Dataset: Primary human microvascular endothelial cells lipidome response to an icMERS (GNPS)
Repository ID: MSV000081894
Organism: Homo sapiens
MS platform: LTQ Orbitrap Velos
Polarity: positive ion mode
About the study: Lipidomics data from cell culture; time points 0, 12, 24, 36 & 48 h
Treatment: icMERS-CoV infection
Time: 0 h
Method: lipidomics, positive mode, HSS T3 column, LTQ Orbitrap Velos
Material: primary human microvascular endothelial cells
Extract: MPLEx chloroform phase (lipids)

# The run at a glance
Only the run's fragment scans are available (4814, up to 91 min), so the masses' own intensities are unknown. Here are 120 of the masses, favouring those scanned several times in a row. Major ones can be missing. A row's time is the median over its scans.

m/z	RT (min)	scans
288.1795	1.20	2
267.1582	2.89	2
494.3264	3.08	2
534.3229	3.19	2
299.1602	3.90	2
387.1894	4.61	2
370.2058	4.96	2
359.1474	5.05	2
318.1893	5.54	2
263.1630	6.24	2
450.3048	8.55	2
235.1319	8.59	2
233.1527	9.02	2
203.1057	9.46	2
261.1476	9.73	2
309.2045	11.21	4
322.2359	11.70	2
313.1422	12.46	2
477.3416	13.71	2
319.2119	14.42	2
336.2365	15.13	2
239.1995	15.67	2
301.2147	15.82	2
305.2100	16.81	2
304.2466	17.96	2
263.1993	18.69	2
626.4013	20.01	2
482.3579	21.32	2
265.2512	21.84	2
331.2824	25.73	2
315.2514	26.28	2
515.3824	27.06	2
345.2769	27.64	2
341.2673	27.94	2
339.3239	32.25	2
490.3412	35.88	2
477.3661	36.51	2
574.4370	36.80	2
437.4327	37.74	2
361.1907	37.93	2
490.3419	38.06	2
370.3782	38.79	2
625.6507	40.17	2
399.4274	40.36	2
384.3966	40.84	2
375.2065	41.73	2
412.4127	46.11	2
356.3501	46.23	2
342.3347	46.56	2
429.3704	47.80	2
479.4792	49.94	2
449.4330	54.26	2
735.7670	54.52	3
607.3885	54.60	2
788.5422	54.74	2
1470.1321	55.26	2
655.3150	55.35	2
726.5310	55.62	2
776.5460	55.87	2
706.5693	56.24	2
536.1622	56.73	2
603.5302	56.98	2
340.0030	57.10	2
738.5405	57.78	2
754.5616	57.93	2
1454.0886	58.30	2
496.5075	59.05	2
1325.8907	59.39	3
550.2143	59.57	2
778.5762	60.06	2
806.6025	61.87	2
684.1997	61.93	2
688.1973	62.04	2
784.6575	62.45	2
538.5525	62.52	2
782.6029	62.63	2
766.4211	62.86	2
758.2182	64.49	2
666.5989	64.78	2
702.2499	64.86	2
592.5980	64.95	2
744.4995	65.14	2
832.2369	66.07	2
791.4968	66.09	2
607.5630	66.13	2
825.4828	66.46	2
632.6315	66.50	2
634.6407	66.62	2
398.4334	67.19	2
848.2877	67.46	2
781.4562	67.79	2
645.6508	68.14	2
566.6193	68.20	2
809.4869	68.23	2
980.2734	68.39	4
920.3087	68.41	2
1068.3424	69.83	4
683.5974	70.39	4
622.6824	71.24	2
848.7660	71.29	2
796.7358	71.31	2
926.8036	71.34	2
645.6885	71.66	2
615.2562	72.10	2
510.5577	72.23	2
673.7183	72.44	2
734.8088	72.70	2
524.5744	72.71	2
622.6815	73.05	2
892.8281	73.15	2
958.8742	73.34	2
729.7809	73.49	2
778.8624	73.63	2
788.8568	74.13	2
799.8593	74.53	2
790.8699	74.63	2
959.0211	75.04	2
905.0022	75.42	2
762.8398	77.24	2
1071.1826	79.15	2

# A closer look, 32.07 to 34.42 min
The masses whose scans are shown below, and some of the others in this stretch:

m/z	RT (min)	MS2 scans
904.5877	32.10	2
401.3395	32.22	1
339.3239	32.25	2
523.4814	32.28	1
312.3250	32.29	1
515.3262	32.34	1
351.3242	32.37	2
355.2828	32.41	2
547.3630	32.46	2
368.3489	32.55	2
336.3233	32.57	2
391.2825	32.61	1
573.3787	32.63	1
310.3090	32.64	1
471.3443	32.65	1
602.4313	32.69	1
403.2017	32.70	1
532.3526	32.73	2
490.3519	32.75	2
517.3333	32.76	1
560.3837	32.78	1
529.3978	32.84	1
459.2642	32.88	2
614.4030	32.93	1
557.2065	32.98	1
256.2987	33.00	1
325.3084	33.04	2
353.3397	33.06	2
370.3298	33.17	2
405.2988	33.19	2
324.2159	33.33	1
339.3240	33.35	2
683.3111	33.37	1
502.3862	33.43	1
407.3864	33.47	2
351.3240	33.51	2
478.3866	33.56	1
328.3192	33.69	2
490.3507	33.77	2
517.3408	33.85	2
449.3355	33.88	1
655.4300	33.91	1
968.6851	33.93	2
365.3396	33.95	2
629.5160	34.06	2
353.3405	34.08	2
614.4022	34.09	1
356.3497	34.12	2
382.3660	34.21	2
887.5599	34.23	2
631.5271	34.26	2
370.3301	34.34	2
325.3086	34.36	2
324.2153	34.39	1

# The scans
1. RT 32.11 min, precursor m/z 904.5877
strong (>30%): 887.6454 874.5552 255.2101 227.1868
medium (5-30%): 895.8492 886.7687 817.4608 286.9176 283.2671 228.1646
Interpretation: Best ion formula, uncertain: C47H87NO13P+. Some main peaks are unassigned, so the spectrum may be mixed.

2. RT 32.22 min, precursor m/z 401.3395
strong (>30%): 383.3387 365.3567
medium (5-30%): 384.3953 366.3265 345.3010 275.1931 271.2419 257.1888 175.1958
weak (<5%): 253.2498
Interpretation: Best ion formula, uncertain: C27H45O2+. Some main peaks are unassigned, so the spectrum may be mixed.

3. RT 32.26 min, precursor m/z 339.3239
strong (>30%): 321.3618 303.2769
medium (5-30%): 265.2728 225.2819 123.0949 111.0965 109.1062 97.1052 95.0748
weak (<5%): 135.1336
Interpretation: Composition C22H43O2+; not identified further. A better scan would help confirm this. Some main peaks are unassigned, so the spectrum may be mixed.

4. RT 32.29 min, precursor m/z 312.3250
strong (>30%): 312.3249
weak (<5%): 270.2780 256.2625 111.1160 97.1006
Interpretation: Likely formula C20H41NO ([M+H]+, ion C20H42NO+).
Possible structures for C20H41NO [M+H]+ (probability): Icosanamide, CCCCCCCCCCCCCCCCCCCC(N)=O 0.05; 20-aminoicos-11-en-1-ol, NCCCCCCCCC=CCCCCCCCCCCO 0.03; not listed 0.92
Peak formulas, by exact mass: 97.1006 C7H13+; 111.1160 C8H15+; 256.2625 C16H34NO+ loss of C4H8; 270.2780 C17H36NO+ loss of C3H6; 312.3249 C20H42NO+ precursor

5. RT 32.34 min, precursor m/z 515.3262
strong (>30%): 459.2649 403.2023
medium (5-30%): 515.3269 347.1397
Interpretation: Likely formula C31H47O4P ([M+H]+, ion C31H48O4P+).
Peak formulas, by exact mass: 347.1397 C19H24O4P+; 403.2023 C23H32O4P+; 459.2649 C27H40O4P+ loss of C4H8; 515.3269 C31H48O4P+ precursor

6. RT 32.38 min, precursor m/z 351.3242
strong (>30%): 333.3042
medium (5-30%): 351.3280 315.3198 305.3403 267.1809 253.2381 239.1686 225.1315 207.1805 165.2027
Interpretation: Composition C23H43O2+; not identified further. A better scan would help confirm this. Some main peaks are unassigned, so the spectrum may be mixed.

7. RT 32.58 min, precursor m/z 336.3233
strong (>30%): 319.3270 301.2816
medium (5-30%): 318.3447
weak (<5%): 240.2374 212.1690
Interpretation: Composition C22H42NO+; not identified further. A better scan would help confirm this. Some main peaks are unassigned, so the spectrum may be mixed.

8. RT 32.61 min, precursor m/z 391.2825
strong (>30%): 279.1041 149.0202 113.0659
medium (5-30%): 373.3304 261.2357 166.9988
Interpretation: Best ion formula, uncertain: C24H39O4+. Some main peaks are unassigned, so the spectrum may be mixed.

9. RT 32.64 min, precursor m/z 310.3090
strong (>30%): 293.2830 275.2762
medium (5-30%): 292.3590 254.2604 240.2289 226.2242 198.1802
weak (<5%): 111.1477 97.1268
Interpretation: Composition C20H40NO+; not identified further.
Peak formulas, by exact mass: 293.2830 C20H37O+ loss of NH3

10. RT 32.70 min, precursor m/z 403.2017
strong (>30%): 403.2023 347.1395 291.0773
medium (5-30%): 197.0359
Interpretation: Best ion formula, uncertain: C23H32O4P+.
Possible structures for C23H31O4P [M+H]+ (probability): Cc1cc2c(c(C(C)(C)C)c1)OP(=O)(O)Oc1c(cc(C)cc1C(C)(C)C)C2 0.24; not listed 0.76
Peak formulas, by exact mass: 197.0359 C9H10O3P+; 291.0773 C15H16O4P+; 347.1395 C19H24O4P+ loss of C4H8; 403.2023 C23H32O4P+ precursor

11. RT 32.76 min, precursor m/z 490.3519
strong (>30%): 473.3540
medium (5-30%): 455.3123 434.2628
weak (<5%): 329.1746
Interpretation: Best ion formula, uncertain: C29H48NO5+. A better scan would help confirm this.

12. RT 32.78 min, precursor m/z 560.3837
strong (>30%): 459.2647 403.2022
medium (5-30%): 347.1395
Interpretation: Tentative formulas, best first: C33H55NO4P+ 0.85. The first would be C33H54NO4P as [M+H]+. Assuming C33H55NO4P+: assigned product ions: 459.2647 C27H40O4P+, 403.2022 C23H32O4P+, 347.1395 C19H24O4P+. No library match.

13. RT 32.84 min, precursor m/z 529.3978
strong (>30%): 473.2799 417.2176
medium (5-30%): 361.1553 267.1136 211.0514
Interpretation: Best ion formula, uncertain: C32H53N2O4+. Another ion of the same compound would help confirm this. Some main peaks are unassigned, so the spectrum may be mixed.

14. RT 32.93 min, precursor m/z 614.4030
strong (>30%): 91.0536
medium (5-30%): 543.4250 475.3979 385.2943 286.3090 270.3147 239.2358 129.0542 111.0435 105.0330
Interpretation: Tentative formulas, best first: C36H56NO7+ 0.78. Assuming C36H56NO7+: assigned ions: 385.2943 C22H41O5+, 286.3090 C18H40NO+, 270.3147 C18H40N+, 239.2358 C16H31O+, 129.0542 C6H9O3+, 111.0435 C6H7O2+, 105.0330 C7H5O+, 91.0536 C7H7+. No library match.

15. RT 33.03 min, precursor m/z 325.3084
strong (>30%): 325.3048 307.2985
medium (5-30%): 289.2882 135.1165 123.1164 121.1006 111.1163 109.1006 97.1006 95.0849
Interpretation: Likely formula C21H40O2 ([M+H]+, ion C21H41O2+). Likely class: Fatty Acyls.
Peak formulas, by exact mass: 95.0849 C7H11+; 97.1006 C7H13+; 109.1006 C8H13+; 111.1163 C8H15+; 121.1006 C9H13+; 123.1164 C9H15+; 135.1165 C10H15+; 289.2882 C21H37+ loss of 2 H2O; 307.2985 C21H39O+ loss of H2O

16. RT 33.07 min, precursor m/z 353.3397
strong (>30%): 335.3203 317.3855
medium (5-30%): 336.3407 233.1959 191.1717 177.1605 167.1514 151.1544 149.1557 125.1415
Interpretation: Composition C23H45O2+; not identified further. A better scan would help confirm this. Some main peaks are unassigned, so the spectrum may be mixed.

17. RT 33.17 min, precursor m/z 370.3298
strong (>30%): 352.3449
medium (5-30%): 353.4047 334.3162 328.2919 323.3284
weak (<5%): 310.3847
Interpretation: Best ion formula, uncertain: C22H44NO3+. Some main peaks are unassigned, so the spectrum may be mixed.

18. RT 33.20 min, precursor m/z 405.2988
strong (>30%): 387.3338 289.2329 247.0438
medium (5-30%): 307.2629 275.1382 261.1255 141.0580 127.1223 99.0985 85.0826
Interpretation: Composition C25H41O4+; not identified further. A better scan would help confirm this. Some main peaks are unassigned, so the spectrum may be mixed.

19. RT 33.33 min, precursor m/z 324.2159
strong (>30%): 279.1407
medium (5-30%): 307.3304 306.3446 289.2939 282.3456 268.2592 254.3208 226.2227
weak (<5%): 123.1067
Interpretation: Best ion formula, uncertain: C18H30NO4+. Some main peaks are unassigned, so the spectrum may be mixed.

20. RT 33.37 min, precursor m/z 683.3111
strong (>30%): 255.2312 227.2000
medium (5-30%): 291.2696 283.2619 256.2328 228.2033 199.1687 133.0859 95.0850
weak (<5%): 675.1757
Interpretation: Small ions: 133.0859 C6H13O3+, 95.0850 C7H11+. Formula: undetermined. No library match.

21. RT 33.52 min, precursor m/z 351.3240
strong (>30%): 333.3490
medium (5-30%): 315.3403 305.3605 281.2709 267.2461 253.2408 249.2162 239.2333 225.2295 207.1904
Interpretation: Composition C23H43O2+; not identified further. A better scan would help confirm this. Some main peaks are unassigned, so the spectrum may be mixed.

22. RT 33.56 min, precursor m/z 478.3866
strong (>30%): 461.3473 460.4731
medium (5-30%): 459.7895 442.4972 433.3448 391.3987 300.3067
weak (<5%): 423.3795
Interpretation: Best ion formula, uncertain: C29H52NO4+.

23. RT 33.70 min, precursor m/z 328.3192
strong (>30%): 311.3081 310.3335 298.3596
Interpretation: Composition C20H42NO2+; not identified further.

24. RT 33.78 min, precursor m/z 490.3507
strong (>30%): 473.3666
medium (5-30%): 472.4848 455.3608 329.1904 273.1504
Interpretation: Best ion formula, uncertain: C29H48NO5+. A better scan would help confirm this. Some main peaks are unassigned, so the spectrum may be mixed.

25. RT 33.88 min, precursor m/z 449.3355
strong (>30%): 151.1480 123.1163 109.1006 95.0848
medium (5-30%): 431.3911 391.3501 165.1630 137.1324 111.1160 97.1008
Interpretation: Small ions: 165.1630 C12H21+, 151.1480 C11H19+, 137.1324 C10H17+, 123.1163 C9H15+, 111.1160 C8H15+, 109.1006 C8H13+, 97.1008 C7H13+, 95.0848 C7H11+. Formula: undetermined. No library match.

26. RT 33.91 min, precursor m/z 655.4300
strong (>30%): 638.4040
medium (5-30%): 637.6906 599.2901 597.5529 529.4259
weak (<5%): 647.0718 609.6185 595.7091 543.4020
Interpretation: Precursor loses NH3 to 638.4040. Tentative formulas, best first: C38H59N2O7+ 0.37. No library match.

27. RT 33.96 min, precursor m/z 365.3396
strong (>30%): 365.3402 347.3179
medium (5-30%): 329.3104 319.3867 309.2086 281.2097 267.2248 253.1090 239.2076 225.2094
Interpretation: Composition C24H45O2+; not identified further. A better scan would help confirm this. Some main peaks are unassigned, so the spectrum may be mixed.

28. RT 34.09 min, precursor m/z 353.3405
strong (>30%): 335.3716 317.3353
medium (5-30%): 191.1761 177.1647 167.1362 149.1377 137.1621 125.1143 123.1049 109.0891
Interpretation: Composition C23H45O2+; not identified further. A better scan would help confirm this. Some main peaks are unassigned, so the spectrum may be mixed.

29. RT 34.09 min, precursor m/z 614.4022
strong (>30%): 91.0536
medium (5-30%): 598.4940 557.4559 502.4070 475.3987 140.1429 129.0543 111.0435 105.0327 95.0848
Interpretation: Best ion formula, uncertain: C36H56NO7+.
Possible structures for C36H52O7 [M+NH4]+ (probability): CC(C)CCCCCCCCCCCCC(=O)OCC(O)C1OC(c2ccccc2)OC2COC(c3ccccc3)OC21 0.07; CCCCCCCCCCCCCCCC(=O)OCC(O)C1OC(c2ccccc2)OC2COC(c3ccccc3)OC21 0.05; not listed 0.88
Peak formulas, by exact mass: 91.0536 C7H7+; 95.0848 C7H11+; 105.0327 C7H5O+; 111.0435 C6H7O2+; 129.0543 C6H9O3+

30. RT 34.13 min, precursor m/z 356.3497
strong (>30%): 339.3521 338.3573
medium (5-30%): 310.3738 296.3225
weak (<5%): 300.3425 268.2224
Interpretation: Best ion formula, uncertain: C22H46NO2+. A better scan would help confirm this.

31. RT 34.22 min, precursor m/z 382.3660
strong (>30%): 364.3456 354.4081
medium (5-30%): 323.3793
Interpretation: Composition C24H48NO2+; not identified further. A better scan would help confirm this. Some main peaks are unassigned, so the spectrum may be mixed.

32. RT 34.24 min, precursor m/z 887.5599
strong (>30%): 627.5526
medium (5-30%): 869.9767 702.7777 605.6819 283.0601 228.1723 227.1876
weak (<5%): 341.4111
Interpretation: Tentatively the lipid PI 38:4 (C47H83O13P, [M+H]+). A better scan would help confirm this.
Peak formulas, by exact mass: 283.0601 C16H11O5+; 627.5526 C38H75O6+

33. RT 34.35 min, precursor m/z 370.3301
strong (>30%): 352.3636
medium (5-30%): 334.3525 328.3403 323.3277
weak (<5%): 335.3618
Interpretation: Best ion formula, uncertain: C22H44NO3+. A better scan would help confirm this. Some main peaks are unassigned, so the spectrum may be mixed.

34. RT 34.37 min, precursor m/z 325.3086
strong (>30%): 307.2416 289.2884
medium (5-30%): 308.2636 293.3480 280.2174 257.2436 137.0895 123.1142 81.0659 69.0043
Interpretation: Best ion formula, uncertain: C21H41O2+.

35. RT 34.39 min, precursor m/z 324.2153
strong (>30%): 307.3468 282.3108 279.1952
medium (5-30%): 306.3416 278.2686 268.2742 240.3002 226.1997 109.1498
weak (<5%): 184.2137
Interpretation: Composition C18H30NO4+; not identified further.

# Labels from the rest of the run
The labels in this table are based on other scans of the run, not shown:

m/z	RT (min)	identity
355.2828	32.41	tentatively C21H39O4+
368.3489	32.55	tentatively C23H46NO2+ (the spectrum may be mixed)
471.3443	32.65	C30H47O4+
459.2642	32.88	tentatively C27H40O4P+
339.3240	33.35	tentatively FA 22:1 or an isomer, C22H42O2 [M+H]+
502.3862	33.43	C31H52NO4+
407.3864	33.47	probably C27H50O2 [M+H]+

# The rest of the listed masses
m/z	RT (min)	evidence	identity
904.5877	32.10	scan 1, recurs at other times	tentatively C47H87NO13P+ (the spectrum may be mixed) (perhaps background, or a peak's tail)
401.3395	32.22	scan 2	tentatively C27H45O2+ (the spectrum may be mixed)
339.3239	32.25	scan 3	probably C22H43O2+ (the spectrum may be mixed)
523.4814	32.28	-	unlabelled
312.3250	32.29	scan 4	probably C20H41NO [M+H]+
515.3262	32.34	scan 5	probably C31H47O4P [M+H]+
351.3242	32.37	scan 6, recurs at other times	probably C23H43O2+ (the spectrum may be mixed) (perhaps background, or a peak's tail)
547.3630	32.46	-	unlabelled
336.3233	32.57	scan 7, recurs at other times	probably C22H42NO+ (the spectrum may be mixed) (perhaps background, or a peak's tail)
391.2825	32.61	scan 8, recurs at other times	tentatively C24H39O4+ (the spectrum may be mixed) (perhaps background, or a peak's tail)
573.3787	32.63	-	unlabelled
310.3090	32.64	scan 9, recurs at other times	C20H40NO+ (perhaps background, or a peak's tail)
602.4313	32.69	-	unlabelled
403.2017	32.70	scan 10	tentatively C23H32O4P+
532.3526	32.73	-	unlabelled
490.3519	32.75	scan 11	tentatively C29H48NO5+
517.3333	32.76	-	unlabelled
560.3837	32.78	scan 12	unlabelled
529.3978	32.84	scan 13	tentatively C32H53N2O4+ (the spectrum may be mixed)
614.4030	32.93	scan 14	unlabelled
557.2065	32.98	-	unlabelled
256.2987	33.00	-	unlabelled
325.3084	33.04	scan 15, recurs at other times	probably C21H40O2 [M+H]+ (perhaps background, or a peak's tail)
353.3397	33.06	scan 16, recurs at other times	probably C23H45O2+ (the spectrum may be mixed) (perhaps background, or a peak's tail)
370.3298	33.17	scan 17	tentatively C22H44NO3+ (the spectrum may be mixed)
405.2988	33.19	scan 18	probably C25H41O4+ (the spectrum may be mixed)
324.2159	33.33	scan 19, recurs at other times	tentatively C18H30NO4+ (the spectrum may be mixed) (perhaps background, or a peak's tail)
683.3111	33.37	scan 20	unlabelled
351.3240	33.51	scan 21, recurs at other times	probably C23H43O2+ (the spectrum may be mixed) (perhaps background, or a peak's tail)
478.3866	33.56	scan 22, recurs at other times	tentatively C29H52NO4+ (perhaps background, or a peak's tail)
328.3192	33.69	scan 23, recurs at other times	probably C20H42NO2+ (perhaps background, or a peak's tail)
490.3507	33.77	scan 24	tentatively C29H48NO5+ (the spectrum may be mixed)
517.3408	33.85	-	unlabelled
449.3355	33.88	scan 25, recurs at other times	unlabelled (perhaps background, or a peak's tail)
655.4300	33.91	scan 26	unlabelled
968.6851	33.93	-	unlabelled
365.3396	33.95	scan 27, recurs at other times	probably C24H45O2+ (the spectrum may be mixed) (perhaps background, or a peak's tail)
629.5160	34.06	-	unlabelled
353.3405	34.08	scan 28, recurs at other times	probably C23H45O2+ (the spectrum may be mixed) (perhaps background, or a peak's tail)
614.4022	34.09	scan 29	tentatively C36H56NO7+
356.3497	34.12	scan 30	tentatively C22H46NO2+
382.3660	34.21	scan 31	probably C24H48NO2+ (the spectrum may be mixed)
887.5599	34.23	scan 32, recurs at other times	tentatively PI 38:4, C47H83O13P [M+H]+ (perhaps background, or a peak's tail)
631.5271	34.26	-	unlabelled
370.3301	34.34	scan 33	tentatively C22H44NO3+ (the spectrum may be mixed)
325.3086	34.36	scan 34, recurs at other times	tentatively C21H41O2+ (perhaps background, or a peak's tail)
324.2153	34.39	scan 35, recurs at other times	probably C18H30NO4+ (perhaps background, or a peak's tail)